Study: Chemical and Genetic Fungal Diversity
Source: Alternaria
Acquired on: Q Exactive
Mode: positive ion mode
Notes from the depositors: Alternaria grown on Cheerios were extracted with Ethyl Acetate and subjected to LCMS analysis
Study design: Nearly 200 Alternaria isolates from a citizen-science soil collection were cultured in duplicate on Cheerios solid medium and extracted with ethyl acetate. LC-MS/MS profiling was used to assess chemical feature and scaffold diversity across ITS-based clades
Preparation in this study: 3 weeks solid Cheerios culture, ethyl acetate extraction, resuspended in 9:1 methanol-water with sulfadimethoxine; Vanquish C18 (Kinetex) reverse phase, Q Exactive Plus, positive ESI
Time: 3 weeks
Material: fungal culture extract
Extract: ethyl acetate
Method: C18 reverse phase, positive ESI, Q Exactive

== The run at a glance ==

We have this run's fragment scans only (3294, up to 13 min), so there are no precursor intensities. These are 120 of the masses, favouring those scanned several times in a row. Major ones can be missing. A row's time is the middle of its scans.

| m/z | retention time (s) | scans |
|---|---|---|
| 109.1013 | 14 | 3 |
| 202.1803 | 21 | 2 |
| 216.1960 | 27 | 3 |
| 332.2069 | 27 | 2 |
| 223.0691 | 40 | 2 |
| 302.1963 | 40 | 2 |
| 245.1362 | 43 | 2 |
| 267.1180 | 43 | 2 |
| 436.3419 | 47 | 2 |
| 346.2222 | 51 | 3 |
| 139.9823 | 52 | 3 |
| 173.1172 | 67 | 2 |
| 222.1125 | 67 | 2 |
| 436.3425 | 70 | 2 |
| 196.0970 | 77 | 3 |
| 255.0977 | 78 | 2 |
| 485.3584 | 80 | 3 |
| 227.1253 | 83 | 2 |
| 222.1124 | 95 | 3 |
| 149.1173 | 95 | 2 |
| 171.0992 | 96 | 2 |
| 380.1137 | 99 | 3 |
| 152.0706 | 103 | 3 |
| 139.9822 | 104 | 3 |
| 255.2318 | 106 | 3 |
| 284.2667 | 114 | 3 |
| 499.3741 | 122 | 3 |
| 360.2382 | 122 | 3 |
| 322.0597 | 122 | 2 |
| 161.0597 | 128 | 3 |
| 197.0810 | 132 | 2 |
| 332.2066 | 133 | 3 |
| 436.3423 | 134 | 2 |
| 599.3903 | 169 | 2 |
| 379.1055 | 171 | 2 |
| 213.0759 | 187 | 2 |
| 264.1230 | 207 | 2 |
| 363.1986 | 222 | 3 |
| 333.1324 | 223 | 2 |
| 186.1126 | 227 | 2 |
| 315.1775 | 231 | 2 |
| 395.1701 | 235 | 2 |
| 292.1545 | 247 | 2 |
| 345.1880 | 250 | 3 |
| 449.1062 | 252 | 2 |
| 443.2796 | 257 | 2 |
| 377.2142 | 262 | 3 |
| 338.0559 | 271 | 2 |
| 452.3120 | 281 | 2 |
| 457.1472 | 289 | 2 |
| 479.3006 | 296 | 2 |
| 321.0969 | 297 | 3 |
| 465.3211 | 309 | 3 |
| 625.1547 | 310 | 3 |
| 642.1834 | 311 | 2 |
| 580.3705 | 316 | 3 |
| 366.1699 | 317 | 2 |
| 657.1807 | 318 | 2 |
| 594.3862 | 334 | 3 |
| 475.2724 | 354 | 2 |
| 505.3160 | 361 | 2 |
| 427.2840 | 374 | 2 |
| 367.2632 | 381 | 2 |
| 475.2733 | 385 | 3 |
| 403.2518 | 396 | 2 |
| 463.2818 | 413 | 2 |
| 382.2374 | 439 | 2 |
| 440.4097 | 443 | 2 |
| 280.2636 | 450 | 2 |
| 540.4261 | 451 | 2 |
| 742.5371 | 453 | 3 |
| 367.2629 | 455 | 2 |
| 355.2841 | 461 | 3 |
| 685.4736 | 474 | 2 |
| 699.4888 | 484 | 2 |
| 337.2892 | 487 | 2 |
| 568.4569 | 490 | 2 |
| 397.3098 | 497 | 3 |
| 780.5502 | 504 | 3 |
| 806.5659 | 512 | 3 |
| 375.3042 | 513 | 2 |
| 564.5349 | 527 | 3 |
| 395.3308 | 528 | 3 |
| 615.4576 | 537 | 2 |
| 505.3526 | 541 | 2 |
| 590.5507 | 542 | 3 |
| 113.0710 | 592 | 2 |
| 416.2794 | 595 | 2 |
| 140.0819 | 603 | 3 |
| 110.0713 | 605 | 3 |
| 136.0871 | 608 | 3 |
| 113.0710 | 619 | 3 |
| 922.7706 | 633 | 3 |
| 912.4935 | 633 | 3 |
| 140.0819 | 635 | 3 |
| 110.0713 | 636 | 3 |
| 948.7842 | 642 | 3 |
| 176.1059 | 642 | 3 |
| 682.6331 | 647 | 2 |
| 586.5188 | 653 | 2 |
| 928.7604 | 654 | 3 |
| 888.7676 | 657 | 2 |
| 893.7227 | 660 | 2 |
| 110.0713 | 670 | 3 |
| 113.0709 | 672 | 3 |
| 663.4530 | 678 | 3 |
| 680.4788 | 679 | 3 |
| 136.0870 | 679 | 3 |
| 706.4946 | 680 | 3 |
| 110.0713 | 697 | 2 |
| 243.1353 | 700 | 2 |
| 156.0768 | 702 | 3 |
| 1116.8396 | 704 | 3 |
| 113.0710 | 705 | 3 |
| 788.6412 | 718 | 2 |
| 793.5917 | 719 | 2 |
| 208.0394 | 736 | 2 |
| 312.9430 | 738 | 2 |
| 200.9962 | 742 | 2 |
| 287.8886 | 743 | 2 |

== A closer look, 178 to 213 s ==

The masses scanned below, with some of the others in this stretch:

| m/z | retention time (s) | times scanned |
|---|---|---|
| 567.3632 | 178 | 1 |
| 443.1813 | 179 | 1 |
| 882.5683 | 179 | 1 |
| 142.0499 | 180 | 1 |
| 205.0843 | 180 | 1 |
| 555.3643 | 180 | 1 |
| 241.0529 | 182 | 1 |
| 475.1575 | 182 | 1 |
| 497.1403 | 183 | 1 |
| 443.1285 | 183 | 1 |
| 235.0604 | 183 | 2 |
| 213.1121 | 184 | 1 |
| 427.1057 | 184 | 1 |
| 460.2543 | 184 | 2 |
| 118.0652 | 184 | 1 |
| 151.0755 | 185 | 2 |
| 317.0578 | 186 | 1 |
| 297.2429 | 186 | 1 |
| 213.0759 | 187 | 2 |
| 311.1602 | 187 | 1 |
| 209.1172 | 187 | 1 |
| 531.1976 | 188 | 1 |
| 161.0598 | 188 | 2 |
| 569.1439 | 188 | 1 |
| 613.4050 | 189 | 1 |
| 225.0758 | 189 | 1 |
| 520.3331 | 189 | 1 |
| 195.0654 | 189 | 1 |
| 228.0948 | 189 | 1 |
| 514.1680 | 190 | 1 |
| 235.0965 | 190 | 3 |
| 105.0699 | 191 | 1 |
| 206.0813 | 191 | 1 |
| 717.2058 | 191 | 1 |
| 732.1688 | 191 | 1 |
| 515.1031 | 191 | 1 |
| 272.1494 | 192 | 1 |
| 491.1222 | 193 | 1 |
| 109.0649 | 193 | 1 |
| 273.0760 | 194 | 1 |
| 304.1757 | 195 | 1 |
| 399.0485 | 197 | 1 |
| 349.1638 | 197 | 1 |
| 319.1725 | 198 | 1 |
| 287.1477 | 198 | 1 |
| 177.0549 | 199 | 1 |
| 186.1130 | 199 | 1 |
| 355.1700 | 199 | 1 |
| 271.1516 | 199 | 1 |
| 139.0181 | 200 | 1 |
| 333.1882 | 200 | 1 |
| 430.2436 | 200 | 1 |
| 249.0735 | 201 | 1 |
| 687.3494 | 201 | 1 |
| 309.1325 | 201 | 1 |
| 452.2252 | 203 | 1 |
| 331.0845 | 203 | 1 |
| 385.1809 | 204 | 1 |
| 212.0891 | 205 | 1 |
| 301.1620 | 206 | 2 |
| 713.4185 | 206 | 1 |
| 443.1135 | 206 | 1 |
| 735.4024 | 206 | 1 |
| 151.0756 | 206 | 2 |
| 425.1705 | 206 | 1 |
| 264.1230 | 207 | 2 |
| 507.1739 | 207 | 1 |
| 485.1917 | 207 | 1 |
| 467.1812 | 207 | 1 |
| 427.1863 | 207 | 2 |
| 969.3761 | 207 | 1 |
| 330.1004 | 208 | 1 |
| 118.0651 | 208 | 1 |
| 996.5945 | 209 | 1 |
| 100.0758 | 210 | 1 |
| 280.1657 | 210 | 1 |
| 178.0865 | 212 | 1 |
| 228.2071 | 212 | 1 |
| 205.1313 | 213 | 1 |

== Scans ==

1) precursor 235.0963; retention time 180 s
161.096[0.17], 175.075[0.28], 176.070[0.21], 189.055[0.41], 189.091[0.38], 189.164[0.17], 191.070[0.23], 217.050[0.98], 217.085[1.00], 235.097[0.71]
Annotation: Ion C13H15O4+, likely [M+H]+ of C13H14O4; structure open. Confidence 0.79.
Peaks: 235.097: precursor; 217.085: C13H13O3+ (loss of H2O); 191.070: C11H11O3+ (loss of C2H4O); 189.091: C12H13O2+ (loss of CH2O2); 189.055: C11H9O3+ (loss of C2H6O); 175.075: C11H11O2+ (loss of C2H4O2); 161.096: C11H13O+ (loss of C2H2O3)

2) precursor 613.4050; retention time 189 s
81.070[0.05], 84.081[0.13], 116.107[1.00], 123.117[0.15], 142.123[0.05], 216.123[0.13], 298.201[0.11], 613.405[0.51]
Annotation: Ion C32H57N2O9+, likely [M+H]+ of C32H56N2O9; structure open. Confidence 0.78.
Peaks: 613.405: precursor; 298.201: C16H28NO4+; 216.123: C10H18NO4+; 142.123: C8H16NO+; 123.117: C9H15+; 116.107: C6H14NO+; 84.081: C5H10N+; 81.070: C6H9+

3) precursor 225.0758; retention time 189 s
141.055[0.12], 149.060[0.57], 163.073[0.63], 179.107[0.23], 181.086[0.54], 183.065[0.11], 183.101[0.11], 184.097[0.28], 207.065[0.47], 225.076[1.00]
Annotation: Ion formula C11H13O5+; adduct and structure open. Confidence 0.98.
Peaks: 225.076: precursor; 207.065: C11H11O4+ (loss of H2O); 183.065: C9H11O4+ (loss of C2H2O); 181.086: C10H13O3+ (loss of CO2); 149.060: C9H9O2+ (loss of C2H4O3); 141.055: C7H9O3+ (loss of C4H4O2)

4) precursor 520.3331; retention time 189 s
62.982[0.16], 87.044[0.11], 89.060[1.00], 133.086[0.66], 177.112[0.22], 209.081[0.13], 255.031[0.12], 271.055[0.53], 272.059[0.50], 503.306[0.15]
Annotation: Likely undecaethylene glycol, OCCOCCOCCOCCOCCOCCOCCOCCOCCOCCOCCO (C22H46O12, [M+NH4]+). Confidence 0.73. Likely class: Organooxygen compounds.
Peaks: 503.306: C22H47O12+ (loss of NH3); 209.081: C11H13O4+; 177.112: C8H17O4+; 133.086: C6H13O3+; 89.060: C4H9O2+; 87.044: C4H7O2+
Candidates for C22H46O12 [M+NH4]+, with the chance of each: 0.73 undecaethylene glycol, OCCOCCOCCOCCOCCOCCOCCOCCOCCOCCOCCO; 0.27 none of these

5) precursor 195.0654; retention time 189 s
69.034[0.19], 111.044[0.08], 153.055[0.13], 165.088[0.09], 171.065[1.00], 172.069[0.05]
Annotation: Ion formula probably C10H11O4+.

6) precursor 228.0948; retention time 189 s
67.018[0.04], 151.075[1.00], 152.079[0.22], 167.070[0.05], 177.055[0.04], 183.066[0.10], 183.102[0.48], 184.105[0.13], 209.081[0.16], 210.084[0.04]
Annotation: Ion C11H15O5+, likely [M+H]+ of C11H14O5; structure open. What was isolated is the M+1 isotope of that ion. Confidence 0.82.

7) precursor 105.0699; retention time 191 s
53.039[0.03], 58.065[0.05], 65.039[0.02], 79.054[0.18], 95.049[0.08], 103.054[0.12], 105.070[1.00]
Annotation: Ion formula C8H9+; adduct and structure open.

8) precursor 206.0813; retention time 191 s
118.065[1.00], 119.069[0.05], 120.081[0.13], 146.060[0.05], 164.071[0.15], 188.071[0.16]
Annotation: Ion formula C11H12NO3+; adduct and structure open. Confidence 1.00.
Peaks: 188.071: C11H10NO2+ (loss of H2O); 164.071: C9H10NO2+ (loss of C2H2O); 146.060: C9H8NO+ (loss of C2H4O2); 120.081: C8H10N+ (loss of C3H2O3); 118.065: C8H8N+ (loss of C3H4O3)

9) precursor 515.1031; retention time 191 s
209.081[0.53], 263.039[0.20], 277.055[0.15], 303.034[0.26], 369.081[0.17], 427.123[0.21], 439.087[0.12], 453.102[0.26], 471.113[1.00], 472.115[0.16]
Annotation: The ion is best explained as C21H23O15+.
Peaks: 471.113: C20H23O13+ (loss of CO2); 453.102: C20H21O12+ (loss of CH2O3); 439.087: C19H19O12+ (loss of C2H4O3); 427.123: C19H23O11+ (loss of C2O4); 369.081: C16H17O10+; 303.034: C11H11O10+; 277.055: C10H13O9+; 263.039: C9H11O9+; 209.081: C11H13O4+

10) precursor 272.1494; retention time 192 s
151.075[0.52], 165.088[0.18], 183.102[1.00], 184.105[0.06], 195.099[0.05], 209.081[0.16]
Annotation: Ion C13H22NO5+, likely [M+NH4]+ of C13H18O5; structure open. Confidence 0.88.
Peaks: 209.081: C11H13O4+; 183.102: C10H15O3+ (loss of C3H7NO2); 151.075: C9H11O2+

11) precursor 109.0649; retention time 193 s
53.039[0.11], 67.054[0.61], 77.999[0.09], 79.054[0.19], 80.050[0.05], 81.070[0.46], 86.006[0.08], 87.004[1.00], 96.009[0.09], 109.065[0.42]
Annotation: Ion formula C7H9O+; adduct and structure open. Confidence 1.00.
Peaks: 109.065: precursor; 81.070: C6H9+ (loss of CO); 79.054: C6H7+ (loss of CH2O); 67.054: C5H7+ (loss of C2H2O); 53.039: C4H5+ (loss of C3H4O)

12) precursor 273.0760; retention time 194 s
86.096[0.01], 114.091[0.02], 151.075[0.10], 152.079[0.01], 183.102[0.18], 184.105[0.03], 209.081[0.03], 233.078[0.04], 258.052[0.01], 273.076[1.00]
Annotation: Ion formula C15H13O5+; adduct and structure open. This scan alone may not settle the call.

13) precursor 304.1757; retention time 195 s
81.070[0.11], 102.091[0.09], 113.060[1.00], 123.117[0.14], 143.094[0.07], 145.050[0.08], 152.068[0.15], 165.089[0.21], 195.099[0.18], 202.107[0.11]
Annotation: Tentatively C=C(C)C(=O)OCCOCCOCCOC(=O)C(=C)C (C14H22O6, [M+NH4]+). Confidence 0.55.
Peaks: 202.107: C9H16NO4+; 145.050: C6H9O4+; 123.117: C9H15+; 113.060: C6H9O2+; 81.070: C6H9+
Candidates for C14H22O6 [M+NH4]+, with the chance of each: 0.55 C=C(C)C(=O)OCCOCCOCCOC(=O)C(=C)C; 0.03 C=C(C)C(=O)OCCOC(C)OCCOC(=O)C(=C)C; 0.42 none of these

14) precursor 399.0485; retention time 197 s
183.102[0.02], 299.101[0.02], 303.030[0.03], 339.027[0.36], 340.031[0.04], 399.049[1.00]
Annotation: Ion C15H18Cl2N2NaO5+, likely [M+Na]+ of C15H18Cl2N2O5; structure open. Another ion of the same compound would help confirm this. Confidence 0.71.
Peaks: 399.049: precursor; 339.027: C13H14Cl2N2NaO3+ (loss of C2H4O2); 303.030: C12H13Cl2N2O3+ (loss of C3H5NaO2); 299.101: C14H16N2NaO4+ (loss of CH2Cl2O); 183.102: C10H15O3+

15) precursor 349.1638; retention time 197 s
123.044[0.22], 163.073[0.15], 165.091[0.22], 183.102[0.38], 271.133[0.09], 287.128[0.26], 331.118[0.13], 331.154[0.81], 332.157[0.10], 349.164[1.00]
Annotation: Ion C19H25O6+, likely [M+H]+ of C19H24O6; structure open. This scan alone may not settle the call. Confidence 0.84.
Peaks: 349.164: precursor; 331.154: C19H23O5+ (loss of H2O); 287.128: C17H19O4+ (loss of C2H6O2); 271.133: C17H19O3+ (loss of C2H6O3); 183.102: C10H15O3+; 165.091: C10H13O2+; 123.044: C7H7O2+

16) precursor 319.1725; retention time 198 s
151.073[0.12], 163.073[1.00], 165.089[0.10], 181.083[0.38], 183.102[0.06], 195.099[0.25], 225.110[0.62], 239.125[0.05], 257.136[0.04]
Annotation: [M+H]+ of C11H22N6O5; a weak lead is COCN(CO)c1nc(NCO)nc(N(COC)COC)n1 or something close to it. Confidence 0.52.
Peaks: 257.136: C9H17N6O3+ (loss of C2H6O2); 239.125: C9H15N6O2+; 225.110: C8H13N6O2+; 165.089: C6H9N6+; 163.073: C6H7N6+
Candidates for C11H22N6O5 [M+H]+, with the chance of each: 0.30 COCN(CO)c1nc(NCO)nc(N(COC)COC)n1; 0.24 COCNc1nc(N(CO)COC)nc(N(CO)COC)n1; 0.46 none of these

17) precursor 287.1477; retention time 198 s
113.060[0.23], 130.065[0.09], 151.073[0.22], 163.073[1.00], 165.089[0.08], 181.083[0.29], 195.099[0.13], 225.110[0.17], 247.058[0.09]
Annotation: Ion formula probably C14H23O6+. Another ion of the same compound would help confirm this. Some main peaks are unassigned, so the spectrum may be mixed.

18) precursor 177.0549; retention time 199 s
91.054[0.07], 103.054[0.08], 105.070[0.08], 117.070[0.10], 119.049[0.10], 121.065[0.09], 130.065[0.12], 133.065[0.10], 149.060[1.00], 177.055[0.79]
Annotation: Ion formula C10H9O3+; adduct and structure open. Confidence 1.00.
Peaks: 177.055: precursor; 149.060: C9H9O2+ (loss of CO); 133.065: C9H9O+ (loss of CO2); 121.065: C8H9O+ (loss of C2O2); 119.049: C8H7O+ (loss of C2H2O2); 105.070: C8H9+ (loss of C2O3); 103.054: C8H7+ (loss of C2H2O3); 91.054: C7H7+ (loss of C3H2O3)

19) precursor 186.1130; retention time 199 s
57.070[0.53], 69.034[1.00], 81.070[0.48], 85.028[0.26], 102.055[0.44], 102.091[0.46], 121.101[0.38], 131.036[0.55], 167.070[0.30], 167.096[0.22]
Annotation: Ion C9H16NO3+, likely [M+H]+ of C9H15NO3; structure open. This scan alone may not settle the call. Confidence 0.75.
Peaks: 102.091: C5H12NO+ (loss of C4H4O2); 102.055: C4H8NO2+ (loss of C5H8O); 85.028: C4H5O2+; 81.070: C6H9+; 69.034: C4H5O+; 57.070: C4H9+
Candidates for C9H15NO3 [M+H]+, with the chance of each: 0.06 CC(=O)CC(=O)NC(=O)CC(C)C (in silico); 0.05 2-methyl-N-(3-oxobutanoyl)butanamide, CCC(C)C(=O)NC(=O)CC(C)=O; 0.03 N-(3-oxobutanoyl)pentanamide, CCCCC(=O)NC(=O)CC(C)=O; 0.86 none of these

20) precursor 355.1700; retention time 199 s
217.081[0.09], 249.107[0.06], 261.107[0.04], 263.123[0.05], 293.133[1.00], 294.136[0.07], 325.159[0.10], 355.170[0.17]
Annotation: Ion formula probably C12H24N6NaO5+. Confidence 0.67.
Peaks: 355.170: precursor; 325.159: C11H22N6NaO4+ (loss of CH2O); 293.133: C10H18N6NaO3+ (loss of C2H6O2); 263.123: C9H16N6NaO2+ (loss of C3H8O3); 249.107: C8H14N6NaO2+
Candidates for C12H24N6O5 [M+Na]+, with the chance of each: 0.20 COCN(COC)c1nc(NCO)nc(N(COC)COC)n1; 0.15 COCNc1nc(N(CO)COC)nc(N(COC)COC)n1; 0.65 none of these

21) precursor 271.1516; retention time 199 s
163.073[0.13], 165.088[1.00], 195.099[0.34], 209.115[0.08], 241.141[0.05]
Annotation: Ion formula C12H24NaO5+; adduct and structure open. Another ion of the same compound would help confirm this. Confidence 0.93.
Peaks: 241.141: C11H22NaO4+ (loss of CH2O); 209.115: C10H18NaO3+ (loss of C2H6O2); 195.099: C9H16NaO3+ (loss of C3H8O2); 165.088: C8H14NaO2+

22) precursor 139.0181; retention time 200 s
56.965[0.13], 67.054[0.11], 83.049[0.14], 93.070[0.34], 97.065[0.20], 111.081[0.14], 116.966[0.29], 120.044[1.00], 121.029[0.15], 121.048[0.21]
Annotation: No confident formula. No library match.

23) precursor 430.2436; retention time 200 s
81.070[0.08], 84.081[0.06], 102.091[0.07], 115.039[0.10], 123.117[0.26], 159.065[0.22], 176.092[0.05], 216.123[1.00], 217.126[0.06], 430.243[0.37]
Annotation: Ion formula C21H36NO8+; adduct and structure open. Confidence 0.99. Likely class: Carboxylic acids and derivatives.
Peaks: 430.243: precursor; 216.123: C10H18NO4+; 176.092: C7H14NO4+; 159.065: C7H11O4+; 123.117: C9H15+; 115.039: C5H7O3+; 102.091: C5H12NO+; 84.081: C5H10N+; 81.070: C6H9+

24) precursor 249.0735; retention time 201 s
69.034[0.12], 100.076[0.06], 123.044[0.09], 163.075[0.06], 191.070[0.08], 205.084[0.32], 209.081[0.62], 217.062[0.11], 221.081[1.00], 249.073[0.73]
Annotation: Ion formula C11H14NaO5+; adduct and structure open. This scan alone may not settle the call.

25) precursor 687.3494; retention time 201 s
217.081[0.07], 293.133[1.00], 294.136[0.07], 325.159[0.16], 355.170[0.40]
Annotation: Ion C24H48N12NaO10+, likely [2M+Na]+ of C12H24N6O5; structure open. Another ion of the same compound would help confirm this. Confidence 0.88.
Peaks: 355.170: C12H24N6NaO5+; 217.081: C7H10N6NaO+

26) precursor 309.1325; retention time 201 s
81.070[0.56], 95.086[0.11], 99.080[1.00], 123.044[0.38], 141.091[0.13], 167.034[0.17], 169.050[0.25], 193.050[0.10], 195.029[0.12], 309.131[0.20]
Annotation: Tentatively 11-Hydroxycurvularin, CC1CCCC(O)CC(=O)c2c(O)cc(O)cc2CC(=O)O1 (C16H20O6, [M+H]+). Confidence 0.68.
Peaks: 309.131: precursor; 195.029: C9H7O5+; 193.050: C10H9O4+; 169.050: C8H9O4+; 167.034: C8H7O4+; 141.091: C8H13O2+; 123.044: C7H7O2+; 99.080: C6H11O+; 95.086: C7H11+; 81.070: C6H9+
Candidates for C16H20O6 [M+H]+, with the chance of each: 0.68 11-Hydroxycurvularin, CC1CCCC(O)CC(=O)c2c(O)cc(O)cc2CC(=O)O1; 0.09 Curvulone C, CC1CCCC(CC(=O)c2c(O)cc(O)cc2CC(=O)O)O1; 0.04 Sumalactone D, CC(O)C1CCCCC(=O)c2c(O)cc(O)cc2CC(=O)O1; 0.19 none of these

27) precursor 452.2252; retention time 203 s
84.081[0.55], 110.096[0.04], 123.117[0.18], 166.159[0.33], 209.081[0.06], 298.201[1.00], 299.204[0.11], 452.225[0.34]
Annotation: Tentatively COC(=O)CCC(=O)OCCN1C(C)(C)CC(OC(=O)CCC(=O)OC)CC1(C)C (C21H35NO8, [M+Na]+). Confidence 0.52.
Peaks: 452.225: precursor; 298.201: C16H28NO4+; 209.081: C11H13O4+; 166.159: C11H20N+; 123.117: C9H15+; 110.096: C7H12N+; 84.081: C5H10N+
Candidates for C21H35NO8 [M+Na]+, with the chance of each: 0.52 COC(=O)CCC(=O)OCCN1C(C)(C)CC(OC(=O)CCC(=O)OC)CC1(C)C; 0.48 none of these

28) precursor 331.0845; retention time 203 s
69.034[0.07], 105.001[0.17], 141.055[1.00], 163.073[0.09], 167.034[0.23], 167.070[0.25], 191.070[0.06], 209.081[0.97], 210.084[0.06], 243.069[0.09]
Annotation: Tentatively 2-hydroxyl-3-pyrenocine-thiopropanoic acid, COc1cc(=O)oc(C)c1C(=O)CC(C)SCC(O)C(=O)O (C14H18O7S, [M+H]+). Confidence 0.64. Likely class: Organooxygen compounds.
Peaks: 243.069: C11H15O4S+ (loss of C3H4O3); 209.081: C11H13O4+; 191.070: C11H11O3+; 167.070: C9H11O3+; 167.034: C8H7O4+; 141.055: C7H9O3+; 105.001: C3H5O2S+; 69.034: C4H5O+
Candidates for C14H18O7S [M+H]+, with the chance of each: 0.64 2-hydroxyl-3-pyrenocine-thiopropanoic acid, COc1cc(=O)oc(C)c1C(=O)CC(C)SCC(O)C(=O)O; 0.36 none of these

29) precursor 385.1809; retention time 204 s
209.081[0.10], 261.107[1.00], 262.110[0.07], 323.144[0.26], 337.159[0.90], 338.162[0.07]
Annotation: Ion formula probably C13H26N6NaO6+. Confidence 0.67.
Peaks: 337.159: C12H22N6NaO4+ (loss of CH4O2); 323.144: C11H20N6NaO4+ (loss of C2H6O2)
Candidates for C13H26N6O6 [M+Na]+, with the chance of each: 0.32 COCN(COC)c1nc(N(CO)CO)nc(N(COC)COC)n1; 0.12 COCN(CO)c1nc(N(CO)COC)nc(N(COC)COC)n1; 0.56 none of these

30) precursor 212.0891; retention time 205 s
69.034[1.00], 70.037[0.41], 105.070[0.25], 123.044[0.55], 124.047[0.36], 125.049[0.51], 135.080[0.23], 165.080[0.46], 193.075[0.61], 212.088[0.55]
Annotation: Fragments with one fitting formula: 69.034 C4H5O+. No confident formula. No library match.

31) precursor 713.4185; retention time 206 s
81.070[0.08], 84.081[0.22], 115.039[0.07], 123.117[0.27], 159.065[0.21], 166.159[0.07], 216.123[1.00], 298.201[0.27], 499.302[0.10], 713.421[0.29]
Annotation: Ion formula probably C36H61N2O12+. Confidence 0.67.
Peaks: 713.421: precursor; 499.302: C25H43N2O8+; 298.201: C16H28NO4+; 216.123: C10H18NO4+; 166.159: C11H20N+; 159.065: C7H11O4+; 123.117: C9H15+; 115.039: C5H7O3+; 84.081: C5H10N+; 81.070: C6H9+

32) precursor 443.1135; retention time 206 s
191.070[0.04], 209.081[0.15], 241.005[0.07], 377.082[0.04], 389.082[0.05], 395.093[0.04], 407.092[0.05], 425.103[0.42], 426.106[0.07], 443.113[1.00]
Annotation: Neutral losses: H2O to 425.103, 2 H2O to 407.092, 3 H2O to 389.082. Tentative formulas, best first: C20H25Cl2N2O5+ 0.28; C24H21ClN2NaO3+ 0.16. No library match.

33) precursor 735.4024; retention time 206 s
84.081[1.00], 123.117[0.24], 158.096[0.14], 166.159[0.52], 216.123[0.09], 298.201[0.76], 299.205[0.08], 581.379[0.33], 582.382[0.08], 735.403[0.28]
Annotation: Fragments with one fitting formula: 166.159 C11H20N+, 158.096 C11H12N+, 123.117 C9H15+, 84.081 C5H10N+. Possible markers: 84.081 (lysine or pipecolate immonium). Tentative formulas, best first: C33H59N4O14+ 0.10. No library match.

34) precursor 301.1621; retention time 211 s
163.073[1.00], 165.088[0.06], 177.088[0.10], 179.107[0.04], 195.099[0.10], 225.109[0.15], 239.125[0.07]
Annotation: Ion C11H21N6O4+, likely [M+H]+ of C11H20N6O4; structure open. Confidence 0.94.
Peaks: 239.125: C9H15N6O2+ (loss of C2H6O2); 225.109: C8H13N6O2+ (loss of C3H8O2); 195.099: C7H11N6O+; 165.088: C6H9N6+; 163.073: C6H7N6+
Candidates, with the chance of each: 0.18 COCNc1nc(N(CO)COC)nc(N(CO)COC)n1 as [M+H-H2O]+; 0.07 COCNc1nc(NC(C)=O)nc(N(COC)COC)n1 as [M+H]+; 0.06 COCN(CO)c1nc(NCO)nc(N(COC)COC)n1 as [M+H-H2O]+; 0.04 COCNc1nc(N(C)COC)nc(N(C=O)COC)n1 as [M+H]+; 0.65 none of these

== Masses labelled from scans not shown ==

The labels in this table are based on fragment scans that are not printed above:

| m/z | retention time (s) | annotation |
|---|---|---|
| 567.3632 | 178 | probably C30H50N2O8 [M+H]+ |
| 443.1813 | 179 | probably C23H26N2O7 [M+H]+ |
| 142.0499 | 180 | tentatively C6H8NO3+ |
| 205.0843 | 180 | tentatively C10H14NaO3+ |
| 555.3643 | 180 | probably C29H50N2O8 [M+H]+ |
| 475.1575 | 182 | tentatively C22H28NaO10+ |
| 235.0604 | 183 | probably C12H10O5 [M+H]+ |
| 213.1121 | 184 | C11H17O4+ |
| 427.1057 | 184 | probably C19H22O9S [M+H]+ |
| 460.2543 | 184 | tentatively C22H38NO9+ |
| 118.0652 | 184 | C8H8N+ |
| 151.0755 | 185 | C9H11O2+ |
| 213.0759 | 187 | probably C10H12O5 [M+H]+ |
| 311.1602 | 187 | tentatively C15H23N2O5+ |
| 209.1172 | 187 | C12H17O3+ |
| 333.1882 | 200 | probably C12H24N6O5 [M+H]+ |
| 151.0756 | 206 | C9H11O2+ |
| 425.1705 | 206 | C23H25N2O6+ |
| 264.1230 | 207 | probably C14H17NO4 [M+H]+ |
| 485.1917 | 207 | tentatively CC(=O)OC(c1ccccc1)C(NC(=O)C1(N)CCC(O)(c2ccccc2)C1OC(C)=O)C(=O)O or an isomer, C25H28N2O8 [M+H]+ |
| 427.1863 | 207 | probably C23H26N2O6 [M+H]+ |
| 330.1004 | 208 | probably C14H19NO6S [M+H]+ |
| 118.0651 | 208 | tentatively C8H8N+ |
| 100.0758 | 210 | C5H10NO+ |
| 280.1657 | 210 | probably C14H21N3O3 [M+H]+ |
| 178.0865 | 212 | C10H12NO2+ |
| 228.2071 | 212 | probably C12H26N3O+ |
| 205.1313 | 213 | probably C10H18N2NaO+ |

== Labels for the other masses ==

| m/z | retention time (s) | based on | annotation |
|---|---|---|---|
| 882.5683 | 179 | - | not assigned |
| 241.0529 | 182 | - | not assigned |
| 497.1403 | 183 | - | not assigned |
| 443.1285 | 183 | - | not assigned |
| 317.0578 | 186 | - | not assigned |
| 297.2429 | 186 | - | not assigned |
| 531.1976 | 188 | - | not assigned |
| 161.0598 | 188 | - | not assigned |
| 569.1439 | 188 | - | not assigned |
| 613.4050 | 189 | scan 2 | probably C32H56N2O9 [M+H]+ |
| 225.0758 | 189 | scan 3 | C11H13O5+ |
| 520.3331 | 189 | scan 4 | likely undecaethylene glycol, C22H46O12 [M+NH4]+, usually a lab contaminant |
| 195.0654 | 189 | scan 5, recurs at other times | tentatively C10H11O4+ (perhaps background, or a peak's tail) |
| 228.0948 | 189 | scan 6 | perhaps an isotope peak of C11H15O5+ |
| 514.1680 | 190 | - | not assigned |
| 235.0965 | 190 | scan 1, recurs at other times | probably C13H14O4 [M+H]+ (perhaps background, or a peak's tail) |
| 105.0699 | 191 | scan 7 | probably C8H9+ |
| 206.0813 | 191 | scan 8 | C11H12NO3+ |
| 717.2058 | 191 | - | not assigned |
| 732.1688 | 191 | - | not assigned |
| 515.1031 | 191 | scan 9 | C21H23O15+ |
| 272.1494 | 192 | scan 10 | probably C13H18O5 [M+NH4]+ |
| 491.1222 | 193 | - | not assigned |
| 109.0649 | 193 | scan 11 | C7H9O+ |
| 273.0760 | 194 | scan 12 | probably C15H13O5+ |
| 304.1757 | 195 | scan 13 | tentatively C=C(C)C(=O)OCCOCCOCCOC(=O)C(=C)C, C14H22O6 [M+NH4]+, usually a lab contaminant |
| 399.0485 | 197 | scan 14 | probably C15H18Cl2N2O5 [M+Na]+ |
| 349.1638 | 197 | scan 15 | probably C19H24O6 [M+H]+ |
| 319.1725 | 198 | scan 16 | tentatively COCN(CO)c1nc(NCO)nc(N(COC)COC)n1 or an isomer, C11H22N6O5 [M+H]+, usually a lab contaminant |
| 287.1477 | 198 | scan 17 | tentatively C14H23O6+ (the spectrum may be mixed) |
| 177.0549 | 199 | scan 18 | C10H9O3+ |
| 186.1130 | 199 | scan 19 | probably C9H15NO3 [M+H]+ |
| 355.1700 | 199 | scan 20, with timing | probably [M+Na]+ of the molecule that gives 333.1882 (C12H24N6O5) |
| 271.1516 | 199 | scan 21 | probably C12H24NaO5+ |
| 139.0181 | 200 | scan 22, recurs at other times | not assigned (perhaps background, or a peak's tail) |
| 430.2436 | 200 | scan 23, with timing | probably [M+H]+ of the molecule that gives 452.2252 (C21H35NO8), usually a lab contaminant |
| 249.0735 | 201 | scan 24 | probably C11H14NaO5+ |
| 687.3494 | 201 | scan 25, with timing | probably [2M+Na]+ of the molecule that gives 333.1882 (C12H24N6O5) |
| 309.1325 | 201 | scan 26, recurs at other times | tentatively 11-Hydroxycurvularin, C16H20O6 [M+H]+ (perhaps background, or a peak's tail) |
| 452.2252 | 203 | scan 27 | tentatively COC(=O)CCC(=O)OCCN1C(C)(C)CC(OC(=O)CCC(=O)OC)CC1(C)C, C21H35NO8 [M+Na]+, usually a lab contaminant |
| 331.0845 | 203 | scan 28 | tentatively 2-hydroxyl-3-pyrenocine-thiopropanoic acid, C14H18O7S [M+H]+ |
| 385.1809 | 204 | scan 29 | tentatively C13H26N6NaO6+ |
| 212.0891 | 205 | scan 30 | not assigned |
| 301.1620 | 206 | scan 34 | probably C11H20N6O4 [M+H]+ |
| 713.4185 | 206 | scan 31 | tentatively C36H61N2O12+ |
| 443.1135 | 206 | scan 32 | not assigned |
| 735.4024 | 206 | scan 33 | not assigned |
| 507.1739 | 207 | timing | probably [M+Na]+ of the molecule that gives 485.1917 (C25H28N2O8) |
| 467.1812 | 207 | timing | probably [M+H-H2O]+ of the molecule that gives 485.1917 (C25H28N2O8) |
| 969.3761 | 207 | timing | probably [2M+H]+ of the molecule that gives 485.1917 (C25H28N2O8) |
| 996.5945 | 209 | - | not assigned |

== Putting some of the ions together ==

- At 200 s, 3 masses probably come from one molecule, C12H24N6O5: 333.1882 [M+H]+, 355.1700 [M+Na]+ and 687.3494 [2M+Na]+.
- At 203 s, 2 masses probably come from one molecule, tentatively COC(=O)CCC(=O)OCCN1C(C)(C)CC(OC(=O)CCC(=O)OC)CC1(C)C (C21H35NO8), usually a lab contaminant: 452.2252 [M+Na]+ and 430.2436 [M+H]+.
- At 207 s, 4 masses probably come from one molecule, tentatively CC(=O)OC(c1ccccc1)C(NC(=O)C1(N)CCC(O)(c2ccccc2)C1OC(C)=O)C(=O)O or an isomer (C25H28N2O8): 485.1917 [M+H]+, 507.1739 [M+Na]+, 467.1812 [M+H-H2O]+ and 969.3761 [2M+H]+.